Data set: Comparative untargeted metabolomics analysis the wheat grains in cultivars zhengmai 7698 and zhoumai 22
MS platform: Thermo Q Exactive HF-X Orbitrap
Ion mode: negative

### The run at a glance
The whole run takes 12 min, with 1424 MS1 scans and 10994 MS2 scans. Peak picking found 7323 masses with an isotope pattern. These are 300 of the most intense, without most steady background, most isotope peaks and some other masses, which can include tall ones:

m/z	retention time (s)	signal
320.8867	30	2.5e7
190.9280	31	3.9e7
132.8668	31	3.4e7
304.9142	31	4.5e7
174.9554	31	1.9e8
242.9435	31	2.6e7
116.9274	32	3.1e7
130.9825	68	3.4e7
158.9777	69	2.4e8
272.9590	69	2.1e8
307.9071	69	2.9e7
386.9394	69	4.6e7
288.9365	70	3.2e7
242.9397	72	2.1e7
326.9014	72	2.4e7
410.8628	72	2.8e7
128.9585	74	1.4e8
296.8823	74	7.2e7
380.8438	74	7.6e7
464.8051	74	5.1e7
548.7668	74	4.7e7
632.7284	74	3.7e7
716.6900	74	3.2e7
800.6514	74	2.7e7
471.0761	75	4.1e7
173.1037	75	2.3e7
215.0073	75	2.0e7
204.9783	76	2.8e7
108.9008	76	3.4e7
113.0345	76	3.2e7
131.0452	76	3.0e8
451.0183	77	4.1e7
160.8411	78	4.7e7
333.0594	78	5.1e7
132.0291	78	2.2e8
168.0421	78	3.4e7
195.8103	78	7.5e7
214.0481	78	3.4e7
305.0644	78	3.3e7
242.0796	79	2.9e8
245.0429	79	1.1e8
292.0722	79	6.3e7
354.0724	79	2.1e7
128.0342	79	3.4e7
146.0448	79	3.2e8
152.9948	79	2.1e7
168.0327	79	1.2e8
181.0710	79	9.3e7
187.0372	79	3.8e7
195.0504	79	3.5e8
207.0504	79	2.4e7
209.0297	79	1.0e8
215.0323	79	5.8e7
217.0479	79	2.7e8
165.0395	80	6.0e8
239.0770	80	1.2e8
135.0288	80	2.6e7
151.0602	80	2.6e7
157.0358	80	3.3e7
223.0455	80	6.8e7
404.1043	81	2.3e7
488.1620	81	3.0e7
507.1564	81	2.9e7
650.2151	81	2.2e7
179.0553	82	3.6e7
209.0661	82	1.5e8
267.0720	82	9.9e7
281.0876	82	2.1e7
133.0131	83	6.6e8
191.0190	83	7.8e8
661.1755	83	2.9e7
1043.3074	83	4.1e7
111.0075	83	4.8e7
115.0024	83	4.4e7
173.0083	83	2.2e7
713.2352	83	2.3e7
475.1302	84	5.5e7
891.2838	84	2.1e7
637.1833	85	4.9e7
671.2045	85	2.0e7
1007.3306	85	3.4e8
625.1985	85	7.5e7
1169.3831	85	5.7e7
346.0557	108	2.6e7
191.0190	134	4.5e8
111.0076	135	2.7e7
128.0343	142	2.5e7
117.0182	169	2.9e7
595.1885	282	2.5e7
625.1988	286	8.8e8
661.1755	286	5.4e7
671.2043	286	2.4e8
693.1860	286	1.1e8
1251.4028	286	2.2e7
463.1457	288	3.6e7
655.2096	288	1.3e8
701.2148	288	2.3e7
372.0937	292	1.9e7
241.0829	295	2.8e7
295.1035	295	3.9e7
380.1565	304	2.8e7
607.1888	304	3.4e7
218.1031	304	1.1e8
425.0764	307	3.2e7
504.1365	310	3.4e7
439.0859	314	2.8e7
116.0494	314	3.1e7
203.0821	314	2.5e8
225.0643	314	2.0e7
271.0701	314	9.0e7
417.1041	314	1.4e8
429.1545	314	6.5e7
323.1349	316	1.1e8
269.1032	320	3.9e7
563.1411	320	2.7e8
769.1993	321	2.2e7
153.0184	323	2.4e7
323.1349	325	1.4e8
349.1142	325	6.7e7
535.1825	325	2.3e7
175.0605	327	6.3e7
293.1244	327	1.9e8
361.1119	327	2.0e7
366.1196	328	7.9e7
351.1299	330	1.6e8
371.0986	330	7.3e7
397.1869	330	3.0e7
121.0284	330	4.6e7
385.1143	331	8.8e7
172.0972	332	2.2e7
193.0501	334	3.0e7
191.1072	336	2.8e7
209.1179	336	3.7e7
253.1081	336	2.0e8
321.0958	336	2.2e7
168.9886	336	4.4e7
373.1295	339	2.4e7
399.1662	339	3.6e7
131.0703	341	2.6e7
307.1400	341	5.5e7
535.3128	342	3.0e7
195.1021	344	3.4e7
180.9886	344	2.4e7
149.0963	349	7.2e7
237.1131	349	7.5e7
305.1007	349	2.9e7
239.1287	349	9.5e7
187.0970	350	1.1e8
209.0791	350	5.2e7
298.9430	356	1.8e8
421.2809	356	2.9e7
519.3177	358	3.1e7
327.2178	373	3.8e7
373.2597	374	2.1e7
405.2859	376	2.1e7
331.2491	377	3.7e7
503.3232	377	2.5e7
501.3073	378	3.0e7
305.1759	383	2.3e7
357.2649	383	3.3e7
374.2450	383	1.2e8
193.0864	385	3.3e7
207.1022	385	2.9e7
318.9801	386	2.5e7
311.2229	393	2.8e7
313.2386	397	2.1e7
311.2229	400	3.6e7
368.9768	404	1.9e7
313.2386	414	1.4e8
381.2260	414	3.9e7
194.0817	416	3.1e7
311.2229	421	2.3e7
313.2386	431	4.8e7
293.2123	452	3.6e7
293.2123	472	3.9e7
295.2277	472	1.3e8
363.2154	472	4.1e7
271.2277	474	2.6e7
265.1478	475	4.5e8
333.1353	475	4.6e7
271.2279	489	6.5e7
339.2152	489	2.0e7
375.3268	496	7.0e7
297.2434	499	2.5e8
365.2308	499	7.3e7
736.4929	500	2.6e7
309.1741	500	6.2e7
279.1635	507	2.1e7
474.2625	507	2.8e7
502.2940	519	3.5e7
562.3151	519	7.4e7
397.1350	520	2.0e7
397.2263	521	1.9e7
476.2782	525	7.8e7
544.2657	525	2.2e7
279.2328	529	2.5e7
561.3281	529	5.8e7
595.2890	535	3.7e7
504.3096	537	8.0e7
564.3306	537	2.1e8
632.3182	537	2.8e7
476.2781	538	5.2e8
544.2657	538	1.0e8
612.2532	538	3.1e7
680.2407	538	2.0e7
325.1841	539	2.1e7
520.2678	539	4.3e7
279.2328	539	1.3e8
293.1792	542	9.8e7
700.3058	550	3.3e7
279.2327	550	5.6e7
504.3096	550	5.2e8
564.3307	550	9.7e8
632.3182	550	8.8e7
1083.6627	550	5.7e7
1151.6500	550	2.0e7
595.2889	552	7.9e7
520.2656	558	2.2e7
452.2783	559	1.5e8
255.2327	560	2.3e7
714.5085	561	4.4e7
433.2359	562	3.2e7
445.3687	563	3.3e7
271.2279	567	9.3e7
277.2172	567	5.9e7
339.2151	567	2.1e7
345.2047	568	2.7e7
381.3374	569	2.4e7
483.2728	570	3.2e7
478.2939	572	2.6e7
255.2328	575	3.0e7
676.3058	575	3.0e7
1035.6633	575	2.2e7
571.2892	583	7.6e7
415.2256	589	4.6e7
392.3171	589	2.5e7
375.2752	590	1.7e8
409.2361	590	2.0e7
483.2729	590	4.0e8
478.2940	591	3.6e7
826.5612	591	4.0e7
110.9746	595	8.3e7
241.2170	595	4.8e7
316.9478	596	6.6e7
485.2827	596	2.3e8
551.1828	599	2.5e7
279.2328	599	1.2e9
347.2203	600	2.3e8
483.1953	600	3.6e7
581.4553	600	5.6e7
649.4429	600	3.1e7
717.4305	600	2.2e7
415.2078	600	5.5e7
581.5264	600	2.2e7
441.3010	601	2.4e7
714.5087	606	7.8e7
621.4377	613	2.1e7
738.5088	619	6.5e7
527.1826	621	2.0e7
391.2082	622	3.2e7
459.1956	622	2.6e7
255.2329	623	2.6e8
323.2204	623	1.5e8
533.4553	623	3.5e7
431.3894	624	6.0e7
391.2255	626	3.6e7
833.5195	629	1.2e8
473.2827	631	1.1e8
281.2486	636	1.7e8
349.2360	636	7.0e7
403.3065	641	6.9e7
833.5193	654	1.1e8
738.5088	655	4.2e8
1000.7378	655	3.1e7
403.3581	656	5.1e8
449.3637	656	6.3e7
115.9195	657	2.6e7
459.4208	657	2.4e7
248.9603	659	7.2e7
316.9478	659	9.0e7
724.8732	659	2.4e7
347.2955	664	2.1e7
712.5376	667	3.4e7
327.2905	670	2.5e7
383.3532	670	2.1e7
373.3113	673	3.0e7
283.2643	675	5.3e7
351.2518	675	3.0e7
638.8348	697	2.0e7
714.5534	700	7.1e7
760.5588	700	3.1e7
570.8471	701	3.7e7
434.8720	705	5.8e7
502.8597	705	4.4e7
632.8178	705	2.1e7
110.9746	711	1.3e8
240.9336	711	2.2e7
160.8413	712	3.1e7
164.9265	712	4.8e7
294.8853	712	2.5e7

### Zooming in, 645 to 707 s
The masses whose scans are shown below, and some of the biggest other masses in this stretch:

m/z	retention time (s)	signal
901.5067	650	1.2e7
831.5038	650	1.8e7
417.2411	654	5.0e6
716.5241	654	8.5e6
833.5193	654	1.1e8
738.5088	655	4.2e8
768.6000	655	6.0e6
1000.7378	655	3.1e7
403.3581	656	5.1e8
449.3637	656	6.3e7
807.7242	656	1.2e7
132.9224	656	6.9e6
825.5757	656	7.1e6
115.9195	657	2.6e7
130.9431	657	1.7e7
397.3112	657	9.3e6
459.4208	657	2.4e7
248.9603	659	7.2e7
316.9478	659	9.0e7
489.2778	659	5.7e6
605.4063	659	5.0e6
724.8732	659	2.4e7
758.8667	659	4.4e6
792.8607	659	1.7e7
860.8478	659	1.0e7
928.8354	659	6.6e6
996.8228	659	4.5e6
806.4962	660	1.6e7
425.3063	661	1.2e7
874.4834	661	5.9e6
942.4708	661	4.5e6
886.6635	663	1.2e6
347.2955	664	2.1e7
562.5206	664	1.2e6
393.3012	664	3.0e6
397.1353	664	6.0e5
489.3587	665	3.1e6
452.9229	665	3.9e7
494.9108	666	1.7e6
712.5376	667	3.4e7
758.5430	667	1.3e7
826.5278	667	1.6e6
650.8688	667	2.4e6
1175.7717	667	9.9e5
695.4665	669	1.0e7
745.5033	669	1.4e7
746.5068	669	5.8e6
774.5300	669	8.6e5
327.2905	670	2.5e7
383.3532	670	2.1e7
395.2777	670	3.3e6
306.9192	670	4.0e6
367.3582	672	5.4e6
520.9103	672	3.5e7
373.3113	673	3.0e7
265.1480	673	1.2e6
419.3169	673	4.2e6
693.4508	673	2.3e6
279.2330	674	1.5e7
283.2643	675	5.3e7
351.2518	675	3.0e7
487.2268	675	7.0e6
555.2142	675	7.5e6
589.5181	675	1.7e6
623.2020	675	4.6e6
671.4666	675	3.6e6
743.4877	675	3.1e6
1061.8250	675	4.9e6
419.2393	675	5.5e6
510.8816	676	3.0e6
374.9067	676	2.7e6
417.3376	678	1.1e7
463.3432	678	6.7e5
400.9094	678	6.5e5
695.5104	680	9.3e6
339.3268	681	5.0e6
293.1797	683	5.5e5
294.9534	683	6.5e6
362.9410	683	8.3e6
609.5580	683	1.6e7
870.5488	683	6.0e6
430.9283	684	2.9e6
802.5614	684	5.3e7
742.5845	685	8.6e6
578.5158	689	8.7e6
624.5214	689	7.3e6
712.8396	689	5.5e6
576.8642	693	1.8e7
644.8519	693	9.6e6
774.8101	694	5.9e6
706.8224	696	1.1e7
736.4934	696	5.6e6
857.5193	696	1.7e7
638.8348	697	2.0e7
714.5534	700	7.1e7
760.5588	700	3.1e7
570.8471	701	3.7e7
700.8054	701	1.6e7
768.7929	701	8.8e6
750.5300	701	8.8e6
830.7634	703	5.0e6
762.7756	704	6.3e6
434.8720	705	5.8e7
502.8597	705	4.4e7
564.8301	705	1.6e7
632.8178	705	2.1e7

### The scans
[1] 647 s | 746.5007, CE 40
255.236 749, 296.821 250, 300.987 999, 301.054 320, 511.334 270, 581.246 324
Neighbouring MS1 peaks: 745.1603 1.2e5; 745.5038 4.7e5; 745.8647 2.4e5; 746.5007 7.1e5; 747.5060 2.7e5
Tentative composition C39H73NO10P-. Another ion of the same compound would help confirm this.

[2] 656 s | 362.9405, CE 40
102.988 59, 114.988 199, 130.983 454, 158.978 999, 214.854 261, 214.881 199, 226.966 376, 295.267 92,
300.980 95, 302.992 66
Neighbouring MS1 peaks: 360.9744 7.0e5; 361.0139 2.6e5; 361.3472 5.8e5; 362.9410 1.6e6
Reads as inorganic or metal-containing ion. (p = 0.80)

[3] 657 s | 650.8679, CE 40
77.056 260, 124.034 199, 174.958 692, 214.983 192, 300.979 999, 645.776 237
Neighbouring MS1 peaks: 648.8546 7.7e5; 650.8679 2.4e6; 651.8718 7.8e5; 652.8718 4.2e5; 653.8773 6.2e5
Reads as inorganic or metal-containing ion. (p = 0.65)

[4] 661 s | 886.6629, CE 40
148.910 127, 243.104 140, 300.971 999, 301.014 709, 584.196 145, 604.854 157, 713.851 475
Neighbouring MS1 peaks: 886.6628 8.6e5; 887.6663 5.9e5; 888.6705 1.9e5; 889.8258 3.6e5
Tentative composition C49H92NO12-. Another ion of the same compound would help confirm this.

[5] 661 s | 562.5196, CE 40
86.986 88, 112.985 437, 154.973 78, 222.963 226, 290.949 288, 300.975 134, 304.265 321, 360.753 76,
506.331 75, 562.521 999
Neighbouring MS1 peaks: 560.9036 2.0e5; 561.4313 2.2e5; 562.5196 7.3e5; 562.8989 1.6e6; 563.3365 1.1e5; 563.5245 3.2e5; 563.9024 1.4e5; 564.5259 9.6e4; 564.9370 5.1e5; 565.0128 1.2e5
Reads as inorganic or metal-containing ion. (p = 0.80) The spectrum may be mixed.

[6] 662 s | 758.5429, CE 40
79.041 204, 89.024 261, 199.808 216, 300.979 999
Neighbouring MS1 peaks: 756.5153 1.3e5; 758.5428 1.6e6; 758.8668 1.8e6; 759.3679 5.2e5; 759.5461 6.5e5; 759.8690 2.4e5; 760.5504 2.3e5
Tentative composition C41H76NO11-. Another ion of the same compound would help confirm this. Much of the strong signal is not assigned to this ion. The spectrum may be mixed.

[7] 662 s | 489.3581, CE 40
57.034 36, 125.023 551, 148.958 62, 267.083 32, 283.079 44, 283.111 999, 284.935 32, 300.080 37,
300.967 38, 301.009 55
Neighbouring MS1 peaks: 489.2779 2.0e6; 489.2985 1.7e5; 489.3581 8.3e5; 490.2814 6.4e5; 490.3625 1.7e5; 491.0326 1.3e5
Tentative composition C30H49O5-. Much of the strong signal is not assigned to this ion. The spectrum may be mixed.

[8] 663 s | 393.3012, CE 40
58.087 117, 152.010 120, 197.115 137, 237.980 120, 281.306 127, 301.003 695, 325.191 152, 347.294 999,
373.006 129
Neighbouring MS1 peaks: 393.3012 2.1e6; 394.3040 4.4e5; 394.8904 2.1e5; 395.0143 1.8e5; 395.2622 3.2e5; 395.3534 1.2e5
Tentative composition C24H41O4-. Much of the strong signal is not assigned to this ion.

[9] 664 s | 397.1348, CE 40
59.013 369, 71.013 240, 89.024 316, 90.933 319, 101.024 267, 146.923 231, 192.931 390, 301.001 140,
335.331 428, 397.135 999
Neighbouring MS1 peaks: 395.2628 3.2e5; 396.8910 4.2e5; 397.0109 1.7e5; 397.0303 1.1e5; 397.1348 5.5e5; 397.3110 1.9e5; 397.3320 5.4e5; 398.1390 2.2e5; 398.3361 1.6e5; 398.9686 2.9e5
Formula: undetermined. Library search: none. The spectrum may be mixed.

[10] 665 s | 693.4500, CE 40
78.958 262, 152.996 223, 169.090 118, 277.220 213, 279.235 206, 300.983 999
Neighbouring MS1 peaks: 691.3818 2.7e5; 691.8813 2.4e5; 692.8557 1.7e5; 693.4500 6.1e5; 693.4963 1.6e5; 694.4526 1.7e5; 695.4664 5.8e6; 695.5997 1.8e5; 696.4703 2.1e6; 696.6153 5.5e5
The ion is C39H66O8P-. Much of the strong signal is not assigned to this ion.

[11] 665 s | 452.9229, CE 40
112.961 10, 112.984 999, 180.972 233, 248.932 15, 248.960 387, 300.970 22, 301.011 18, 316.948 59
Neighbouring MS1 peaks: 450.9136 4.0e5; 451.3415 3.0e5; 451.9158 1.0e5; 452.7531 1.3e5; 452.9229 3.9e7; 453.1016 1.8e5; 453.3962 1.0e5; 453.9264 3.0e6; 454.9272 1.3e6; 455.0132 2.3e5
Reads as inorganic or metal-containing ion. (p = 0.80)

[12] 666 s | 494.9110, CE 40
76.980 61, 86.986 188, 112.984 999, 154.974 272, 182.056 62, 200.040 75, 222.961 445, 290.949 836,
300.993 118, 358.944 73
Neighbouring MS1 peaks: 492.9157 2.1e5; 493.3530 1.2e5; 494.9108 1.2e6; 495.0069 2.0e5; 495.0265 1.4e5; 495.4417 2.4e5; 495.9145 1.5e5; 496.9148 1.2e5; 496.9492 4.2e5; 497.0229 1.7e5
Reads as inorganic or metal-containing ion. (p = 0.80)

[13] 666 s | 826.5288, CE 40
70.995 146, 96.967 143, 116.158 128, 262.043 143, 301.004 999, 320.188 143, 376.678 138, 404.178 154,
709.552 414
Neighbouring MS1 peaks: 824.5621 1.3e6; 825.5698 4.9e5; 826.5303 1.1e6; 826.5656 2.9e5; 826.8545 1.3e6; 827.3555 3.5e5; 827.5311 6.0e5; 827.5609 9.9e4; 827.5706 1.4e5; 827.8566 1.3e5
Comes out with scan 6, and the two masses fit one molecule, C40H75NO9, as [M+HCOO]- there and [M+HCOO+HCOONa]- here. Going by this scan only: Tentative composition C42H75F3NO11-. Another ion of the same compound would help confirm this. (p = 0.76) The spectrum may be mixed.
Fragment ions: 70.995 = HF2O2-; 301.004 = C8H6F3NO8-•

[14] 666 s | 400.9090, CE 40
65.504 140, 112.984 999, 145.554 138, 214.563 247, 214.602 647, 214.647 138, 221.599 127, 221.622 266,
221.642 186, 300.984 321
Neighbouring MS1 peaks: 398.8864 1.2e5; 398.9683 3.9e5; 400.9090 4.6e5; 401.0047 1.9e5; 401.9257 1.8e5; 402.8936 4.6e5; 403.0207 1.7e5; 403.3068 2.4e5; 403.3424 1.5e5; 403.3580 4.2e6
Reads as inorganic or metal-containing ion. A better scan would help confirm this. (p = 0.78)

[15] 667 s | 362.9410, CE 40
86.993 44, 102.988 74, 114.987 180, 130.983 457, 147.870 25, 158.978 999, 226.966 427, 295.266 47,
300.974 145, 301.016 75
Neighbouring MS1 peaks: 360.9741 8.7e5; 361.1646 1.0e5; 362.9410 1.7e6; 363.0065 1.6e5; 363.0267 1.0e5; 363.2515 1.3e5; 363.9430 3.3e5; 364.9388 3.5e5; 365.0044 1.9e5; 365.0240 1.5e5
Reads as inorganic or metal-containing ion. (p = 0.80)

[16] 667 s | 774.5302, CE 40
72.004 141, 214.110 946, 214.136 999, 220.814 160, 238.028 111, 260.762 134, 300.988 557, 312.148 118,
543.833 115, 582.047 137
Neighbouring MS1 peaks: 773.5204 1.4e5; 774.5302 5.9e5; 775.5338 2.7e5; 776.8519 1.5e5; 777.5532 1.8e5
Tentative composition C41H77NO10P-. A better scan would help confirm this.

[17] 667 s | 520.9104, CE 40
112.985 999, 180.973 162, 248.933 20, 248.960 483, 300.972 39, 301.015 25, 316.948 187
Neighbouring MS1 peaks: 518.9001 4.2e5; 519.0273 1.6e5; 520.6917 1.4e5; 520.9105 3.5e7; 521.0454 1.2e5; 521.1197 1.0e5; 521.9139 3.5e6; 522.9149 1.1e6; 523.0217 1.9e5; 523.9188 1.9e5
Reads as inorganic or metal-containing ion. (p = 0.80)

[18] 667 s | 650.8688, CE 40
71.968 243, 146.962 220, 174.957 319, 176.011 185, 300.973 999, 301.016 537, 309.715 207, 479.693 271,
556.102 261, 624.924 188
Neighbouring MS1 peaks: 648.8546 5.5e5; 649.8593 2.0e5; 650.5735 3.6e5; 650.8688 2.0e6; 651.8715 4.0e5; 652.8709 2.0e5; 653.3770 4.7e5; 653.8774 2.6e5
Reads as inorganic or metal-containing ion. (p = 0.65)

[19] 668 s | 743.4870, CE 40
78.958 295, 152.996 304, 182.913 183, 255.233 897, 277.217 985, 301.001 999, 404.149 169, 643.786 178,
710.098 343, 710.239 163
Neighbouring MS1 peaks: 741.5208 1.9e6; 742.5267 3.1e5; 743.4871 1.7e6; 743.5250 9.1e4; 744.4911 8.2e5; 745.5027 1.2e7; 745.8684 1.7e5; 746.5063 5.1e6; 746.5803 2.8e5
The ion is C40H72O10P-.

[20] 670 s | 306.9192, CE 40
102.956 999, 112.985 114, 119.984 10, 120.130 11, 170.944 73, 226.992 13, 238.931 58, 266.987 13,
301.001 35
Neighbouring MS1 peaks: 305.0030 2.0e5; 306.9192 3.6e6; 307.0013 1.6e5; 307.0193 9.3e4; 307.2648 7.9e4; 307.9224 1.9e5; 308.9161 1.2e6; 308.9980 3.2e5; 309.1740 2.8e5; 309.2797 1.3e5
Reads as inorganic or metal-containing ion. (p = 0.80)

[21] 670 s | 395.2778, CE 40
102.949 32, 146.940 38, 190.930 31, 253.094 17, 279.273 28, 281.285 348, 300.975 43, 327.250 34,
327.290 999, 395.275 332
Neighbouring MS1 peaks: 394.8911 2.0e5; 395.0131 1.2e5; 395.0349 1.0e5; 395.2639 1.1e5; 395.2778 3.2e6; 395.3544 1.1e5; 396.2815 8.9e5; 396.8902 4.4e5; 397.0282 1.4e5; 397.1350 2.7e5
The ion is C21H40NaO5-. Another ion of the same compound would help confirm this.

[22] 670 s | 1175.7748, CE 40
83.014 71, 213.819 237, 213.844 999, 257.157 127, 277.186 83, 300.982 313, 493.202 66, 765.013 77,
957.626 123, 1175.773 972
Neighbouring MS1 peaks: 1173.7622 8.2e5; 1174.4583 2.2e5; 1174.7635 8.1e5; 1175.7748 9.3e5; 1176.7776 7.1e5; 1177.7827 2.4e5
Tentative composition C73H107O12-.

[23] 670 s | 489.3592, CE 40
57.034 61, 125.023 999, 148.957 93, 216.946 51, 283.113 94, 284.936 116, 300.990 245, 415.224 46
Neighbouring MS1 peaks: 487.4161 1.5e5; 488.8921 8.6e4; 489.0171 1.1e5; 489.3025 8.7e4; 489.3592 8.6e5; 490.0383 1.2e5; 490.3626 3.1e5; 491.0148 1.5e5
Tentatively 2-henicosyl-2,5,7-trihydroxy-3H-chromen-4-one, CCCCCCCCCCCCCCCCCCCCCC1(O)CC(=O)c2c(O)cc(O)cc2O1 or a related isomer (C30H50O5, [M-H]-). (p = 0.60).
Fragment ions: 57.034 = C3H5O-; 125.023 = C6H5O3-

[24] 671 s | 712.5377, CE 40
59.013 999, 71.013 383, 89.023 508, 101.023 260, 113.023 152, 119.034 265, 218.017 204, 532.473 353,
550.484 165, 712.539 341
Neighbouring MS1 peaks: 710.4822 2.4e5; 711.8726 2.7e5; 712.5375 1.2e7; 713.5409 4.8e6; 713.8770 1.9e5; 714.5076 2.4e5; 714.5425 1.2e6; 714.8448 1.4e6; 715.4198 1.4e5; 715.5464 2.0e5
Appears at about the same time as scan 6, and together they fit one molecule, C40H75NO9, as [M+HCOO]- there and [M-H]- here. So this ion is probably C40H74NO9-.
Fragment ions: 59.013 = C2H3O2-; 71.013 = C3H3O2-; 89.023 = C3H5O3-; 101.023 = C4H5O3-; 113.023 = C5H5O3-; 119.034 = C4H7O4-; 712.539 = C40H74NO9- precursor

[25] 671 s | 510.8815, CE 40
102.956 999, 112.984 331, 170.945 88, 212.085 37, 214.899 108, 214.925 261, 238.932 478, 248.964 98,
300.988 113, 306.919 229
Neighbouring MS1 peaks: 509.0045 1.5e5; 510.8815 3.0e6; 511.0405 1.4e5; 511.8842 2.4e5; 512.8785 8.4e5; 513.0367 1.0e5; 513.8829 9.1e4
Reads as inorganic or metal-containing ion. (p = 0.80)

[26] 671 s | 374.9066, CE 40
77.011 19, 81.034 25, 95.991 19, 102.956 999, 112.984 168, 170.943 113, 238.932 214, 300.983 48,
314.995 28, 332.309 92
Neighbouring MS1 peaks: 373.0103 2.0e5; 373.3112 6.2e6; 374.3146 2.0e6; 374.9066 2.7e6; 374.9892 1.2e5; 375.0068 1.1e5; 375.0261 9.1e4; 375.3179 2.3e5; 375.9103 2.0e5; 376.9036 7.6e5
Probably not a sample metabolite as such: salt cluster ion, C5H5O10ClNa5-. (p = 0.97)

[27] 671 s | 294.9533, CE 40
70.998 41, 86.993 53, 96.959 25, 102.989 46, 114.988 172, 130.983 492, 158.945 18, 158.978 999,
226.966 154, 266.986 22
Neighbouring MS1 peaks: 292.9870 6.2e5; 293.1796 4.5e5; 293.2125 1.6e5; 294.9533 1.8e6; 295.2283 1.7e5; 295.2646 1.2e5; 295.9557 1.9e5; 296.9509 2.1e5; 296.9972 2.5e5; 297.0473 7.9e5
Reads as inorganic or metal-containing ion. (p = 0.80)

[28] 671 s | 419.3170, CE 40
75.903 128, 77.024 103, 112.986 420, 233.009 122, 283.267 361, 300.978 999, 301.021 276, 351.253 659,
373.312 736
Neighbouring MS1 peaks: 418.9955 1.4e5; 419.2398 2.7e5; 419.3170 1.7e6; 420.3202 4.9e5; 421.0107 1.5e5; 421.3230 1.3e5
Tentative composition C26H43O4-. Much of the strong signal is not assigned to this ion.

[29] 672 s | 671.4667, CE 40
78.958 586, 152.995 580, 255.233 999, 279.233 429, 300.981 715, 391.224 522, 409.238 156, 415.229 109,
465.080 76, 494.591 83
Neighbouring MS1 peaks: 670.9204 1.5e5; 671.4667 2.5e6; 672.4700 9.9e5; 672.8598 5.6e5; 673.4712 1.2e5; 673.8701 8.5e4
Lipid: PA 16:0_18:2 (C37H69O8P, [M-H]-). Chain lengths come from the fragments; sn-positions and double-bond positions are open.
Fragment ions: 78.958 = O3P-; 152.995 = C3H6O5P-; 391.224 = C19H36O6P-

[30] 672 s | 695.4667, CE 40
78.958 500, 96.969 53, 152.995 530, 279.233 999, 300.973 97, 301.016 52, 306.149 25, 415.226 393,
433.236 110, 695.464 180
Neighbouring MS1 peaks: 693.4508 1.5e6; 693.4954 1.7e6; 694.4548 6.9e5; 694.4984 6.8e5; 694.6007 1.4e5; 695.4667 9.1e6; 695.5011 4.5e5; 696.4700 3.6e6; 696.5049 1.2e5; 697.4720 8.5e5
The ion is C39H68O8P-. A better scan would help confirm this.

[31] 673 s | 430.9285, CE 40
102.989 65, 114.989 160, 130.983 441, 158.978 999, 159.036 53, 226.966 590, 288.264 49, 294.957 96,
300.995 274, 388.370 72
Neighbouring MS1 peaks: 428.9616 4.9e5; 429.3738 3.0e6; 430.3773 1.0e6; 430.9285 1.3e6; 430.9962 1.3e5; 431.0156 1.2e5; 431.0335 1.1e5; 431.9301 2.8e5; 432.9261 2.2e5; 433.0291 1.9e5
Reads as inorganic or metal-containing ion. (p = 0.80) The spectrum may be mixed.

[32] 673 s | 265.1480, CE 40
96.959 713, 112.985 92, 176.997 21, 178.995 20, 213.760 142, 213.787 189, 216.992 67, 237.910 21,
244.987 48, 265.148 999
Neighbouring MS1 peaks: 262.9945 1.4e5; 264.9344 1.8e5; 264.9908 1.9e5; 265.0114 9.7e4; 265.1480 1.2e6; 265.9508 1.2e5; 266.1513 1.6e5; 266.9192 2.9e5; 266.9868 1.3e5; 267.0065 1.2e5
Tentative formulas, best first: C12H25O4S-, score 0.08. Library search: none.

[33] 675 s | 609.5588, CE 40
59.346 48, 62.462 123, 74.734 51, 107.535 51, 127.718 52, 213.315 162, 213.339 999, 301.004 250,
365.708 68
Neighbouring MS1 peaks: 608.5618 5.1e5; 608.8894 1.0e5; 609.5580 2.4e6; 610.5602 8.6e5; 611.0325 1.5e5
Tentative composition C37H73N2O4-. A better scan would help confirm this. Much of the strong signal is not assigned to this ion.

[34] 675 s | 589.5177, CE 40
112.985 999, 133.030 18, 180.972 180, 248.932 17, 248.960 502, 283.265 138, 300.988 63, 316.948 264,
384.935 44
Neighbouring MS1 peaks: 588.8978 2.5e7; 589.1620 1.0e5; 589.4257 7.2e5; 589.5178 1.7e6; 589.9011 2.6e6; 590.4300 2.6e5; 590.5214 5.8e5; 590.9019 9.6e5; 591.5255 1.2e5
Reads as inorganic or metal-containing ion. (p = 0.80) The spectrum may be mixed.

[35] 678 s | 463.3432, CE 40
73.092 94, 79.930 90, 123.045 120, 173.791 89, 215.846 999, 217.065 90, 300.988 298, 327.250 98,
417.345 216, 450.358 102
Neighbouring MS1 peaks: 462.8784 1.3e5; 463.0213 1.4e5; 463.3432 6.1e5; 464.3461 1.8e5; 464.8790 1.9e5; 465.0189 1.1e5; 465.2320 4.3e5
Tentative composition C28H47O5-. Much of the strong signal is not assigned to this ion.

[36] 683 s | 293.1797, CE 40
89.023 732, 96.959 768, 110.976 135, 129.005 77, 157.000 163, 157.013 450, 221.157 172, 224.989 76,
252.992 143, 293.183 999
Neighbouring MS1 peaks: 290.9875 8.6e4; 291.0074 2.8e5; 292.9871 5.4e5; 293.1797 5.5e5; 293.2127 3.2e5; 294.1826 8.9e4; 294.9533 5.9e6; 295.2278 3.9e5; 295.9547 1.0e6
Formula: undetermined. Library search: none. The spectrum may be mixed.

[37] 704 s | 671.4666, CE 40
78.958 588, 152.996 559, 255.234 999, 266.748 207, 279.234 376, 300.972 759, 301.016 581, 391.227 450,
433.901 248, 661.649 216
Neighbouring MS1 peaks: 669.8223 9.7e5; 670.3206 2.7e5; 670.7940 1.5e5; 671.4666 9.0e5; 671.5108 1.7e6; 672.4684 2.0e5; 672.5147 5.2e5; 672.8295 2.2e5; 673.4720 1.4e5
The ion is C37H68O8P-. The spectrum may be mixed.

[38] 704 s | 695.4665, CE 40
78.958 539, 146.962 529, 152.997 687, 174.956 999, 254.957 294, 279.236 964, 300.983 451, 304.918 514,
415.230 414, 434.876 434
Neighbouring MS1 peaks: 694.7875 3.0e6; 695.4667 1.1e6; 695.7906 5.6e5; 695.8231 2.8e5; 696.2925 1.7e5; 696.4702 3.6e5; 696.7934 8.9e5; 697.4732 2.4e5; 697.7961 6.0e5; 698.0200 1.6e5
The ion is C39H68O8P-. Much of the strong signal is not assigned to this ion. The spectrum may be mixed.

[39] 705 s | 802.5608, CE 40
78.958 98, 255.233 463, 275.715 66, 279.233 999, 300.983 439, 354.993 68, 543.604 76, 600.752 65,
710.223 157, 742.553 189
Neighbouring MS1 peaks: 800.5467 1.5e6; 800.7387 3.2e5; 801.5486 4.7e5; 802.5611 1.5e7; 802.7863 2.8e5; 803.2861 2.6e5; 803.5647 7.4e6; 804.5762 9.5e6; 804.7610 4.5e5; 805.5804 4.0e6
The ion is C43H81NO10P-. A better scan would help confirm this.

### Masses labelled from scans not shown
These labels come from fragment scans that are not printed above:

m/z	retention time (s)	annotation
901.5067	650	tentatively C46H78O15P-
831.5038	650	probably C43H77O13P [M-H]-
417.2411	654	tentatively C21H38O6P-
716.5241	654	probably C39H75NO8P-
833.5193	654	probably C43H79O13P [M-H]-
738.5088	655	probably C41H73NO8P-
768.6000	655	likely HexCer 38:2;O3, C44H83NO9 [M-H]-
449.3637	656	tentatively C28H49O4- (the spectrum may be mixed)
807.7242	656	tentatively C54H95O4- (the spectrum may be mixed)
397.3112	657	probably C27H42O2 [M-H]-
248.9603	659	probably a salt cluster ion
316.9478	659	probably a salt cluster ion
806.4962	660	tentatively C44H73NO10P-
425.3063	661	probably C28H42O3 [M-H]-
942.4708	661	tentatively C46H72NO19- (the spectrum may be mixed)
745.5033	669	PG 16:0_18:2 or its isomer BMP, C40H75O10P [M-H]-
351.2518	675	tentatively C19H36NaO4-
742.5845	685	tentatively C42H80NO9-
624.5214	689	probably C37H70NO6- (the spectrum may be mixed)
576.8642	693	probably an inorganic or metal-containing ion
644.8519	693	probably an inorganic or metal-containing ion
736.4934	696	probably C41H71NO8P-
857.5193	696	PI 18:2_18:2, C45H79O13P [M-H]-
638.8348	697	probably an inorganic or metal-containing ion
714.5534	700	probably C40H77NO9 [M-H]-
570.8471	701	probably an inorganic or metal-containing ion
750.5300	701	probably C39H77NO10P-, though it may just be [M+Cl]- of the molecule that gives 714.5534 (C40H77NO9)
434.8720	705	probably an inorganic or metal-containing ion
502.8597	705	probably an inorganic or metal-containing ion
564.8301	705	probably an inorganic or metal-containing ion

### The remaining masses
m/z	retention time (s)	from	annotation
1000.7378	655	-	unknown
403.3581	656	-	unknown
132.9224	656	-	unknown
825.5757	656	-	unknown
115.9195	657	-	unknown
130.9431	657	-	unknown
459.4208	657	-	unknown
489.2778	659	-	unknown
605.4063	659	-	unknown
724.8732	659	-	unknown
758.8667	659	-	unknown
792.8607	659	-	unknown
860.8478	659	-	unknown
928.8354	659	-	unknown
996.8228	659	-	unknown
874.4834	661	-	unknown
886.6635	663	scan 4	tentatively C49H92NO12-
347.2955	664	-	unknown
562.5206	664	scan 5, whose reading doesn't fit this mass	unknown
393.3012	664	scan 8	tentatively C24H41O4- (the spectrum may be mixed)
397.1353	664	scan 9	unknown
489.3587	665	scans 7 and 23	tentatively 2-henicosyl-2,5,7-trihydroxy-3H-chromen-4-one or an isomer, C30H50O5 [M-H]-
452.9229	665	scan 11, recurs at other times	probably an inorganic or metal-containing ion (perhaps background, or a peak's tail)
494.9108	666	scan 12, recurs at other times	probably an inorganic or metal-containing ion (perhaps background, or a peak's tail)
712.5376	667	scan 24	probably C40H75NO9 [M-H]-
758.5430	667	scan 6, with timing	probably [M+HCOO]- of the molecule that gives 712.5376 (C40H75NO9)
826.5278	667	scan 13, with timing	probably [M+CF3COO]- of the molecule that gives 712.5376 (C40H75NO9)
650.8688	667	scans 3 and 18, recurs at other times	probably an inorganic or metal-containing ion (perhaps background, or a peak's tail)
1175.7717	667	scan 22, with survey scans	probably an isotope peak of 1173.7611, and not the ion that its scan alone suggests
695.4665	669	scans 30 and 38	probably C39H68O8P-
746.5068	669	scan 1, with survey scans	probably an isotope peak of 745.5033, and not the ion that its scan alone suggests
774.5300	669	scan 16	tentatively C41H77NO10P-
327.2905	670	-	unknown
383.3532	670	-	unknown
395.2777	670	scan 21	probably C21H40NaO5-
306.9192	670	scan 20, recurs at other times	probably an inorganic or metal-containing ion (perhaps background, or a peak's tail)
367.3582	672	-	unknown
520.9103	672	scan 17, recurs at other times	probably an inorganic or metal-containing ion (perhaps background, or a peak's tail)
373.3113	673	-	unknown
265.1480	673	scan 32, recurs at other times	unknown (perhaps background, or a peak's tail)
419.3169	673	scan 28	tentatively C26H43O4- (the spectrum may be mixed)
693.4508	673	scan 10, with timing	probably C39H66O8P- (the spectrum may be mixed), though it may just be [M+Na-2H]- of the molecule that gives 671.4666 (PA 16:0_18:2)
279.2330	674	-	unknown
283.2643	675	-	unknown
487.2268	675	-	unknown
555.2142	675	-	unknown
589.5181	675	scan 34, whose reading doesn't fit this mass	unknown
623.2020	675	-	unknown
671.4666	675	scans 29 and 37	PA 16:0_18:2, C37H69O8P [M-H]-
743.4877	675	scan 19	probably C40H72O10P-
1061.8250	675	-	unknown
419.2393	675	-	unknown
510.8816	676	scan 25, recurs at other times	probably an inorganic or metal-containing ion (perhaps background, or a peak's tail)
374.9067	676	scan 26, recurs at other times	probably a salt cluster ion (perhaps background, or a peak's tail)
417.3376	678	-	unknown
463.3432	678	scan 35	tentatively C28H47O5- (the spectrum may be mixed)
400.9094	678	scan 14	probably an inorganic or metal-containing ion
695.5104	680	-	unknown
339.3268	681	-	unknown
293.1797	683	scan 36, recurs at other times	unknown (perhaps background, or a peak's tail)
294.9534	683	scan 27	probably an inorganic or metal-containing ion
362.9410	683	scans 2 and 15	probably an inorganic or metal-containing ion
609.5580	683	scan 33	tentatively C37H73N2O4- (the spectrum may be mixed)
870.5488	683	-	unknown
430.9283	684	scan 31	probably an inorganic or metal-containing ion
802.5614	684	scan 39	probably C43H81NO10P-
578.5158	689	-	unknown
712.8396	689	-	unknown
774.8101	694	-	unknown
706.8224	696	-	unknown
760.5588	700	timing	probably [M+HCOO]- of the molecule that gives 714.5534 (C40H77NO9)
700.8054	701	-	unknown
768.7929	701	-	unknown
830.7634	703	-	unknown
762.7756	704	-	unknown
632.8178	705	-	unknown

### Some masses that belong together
- At 667 s, 3 masses probably come from one molecule, C40H75NO9: 712.5376 [M-H]-, 758.5430 [M+HCOO]- and 826.5278 [M+CF3COO]-.
- At 700 s, 2 masses probably come from one molecule, C40H77NO9: 714.5534 [M-H]- and 760.5588 [M+HCOO]-.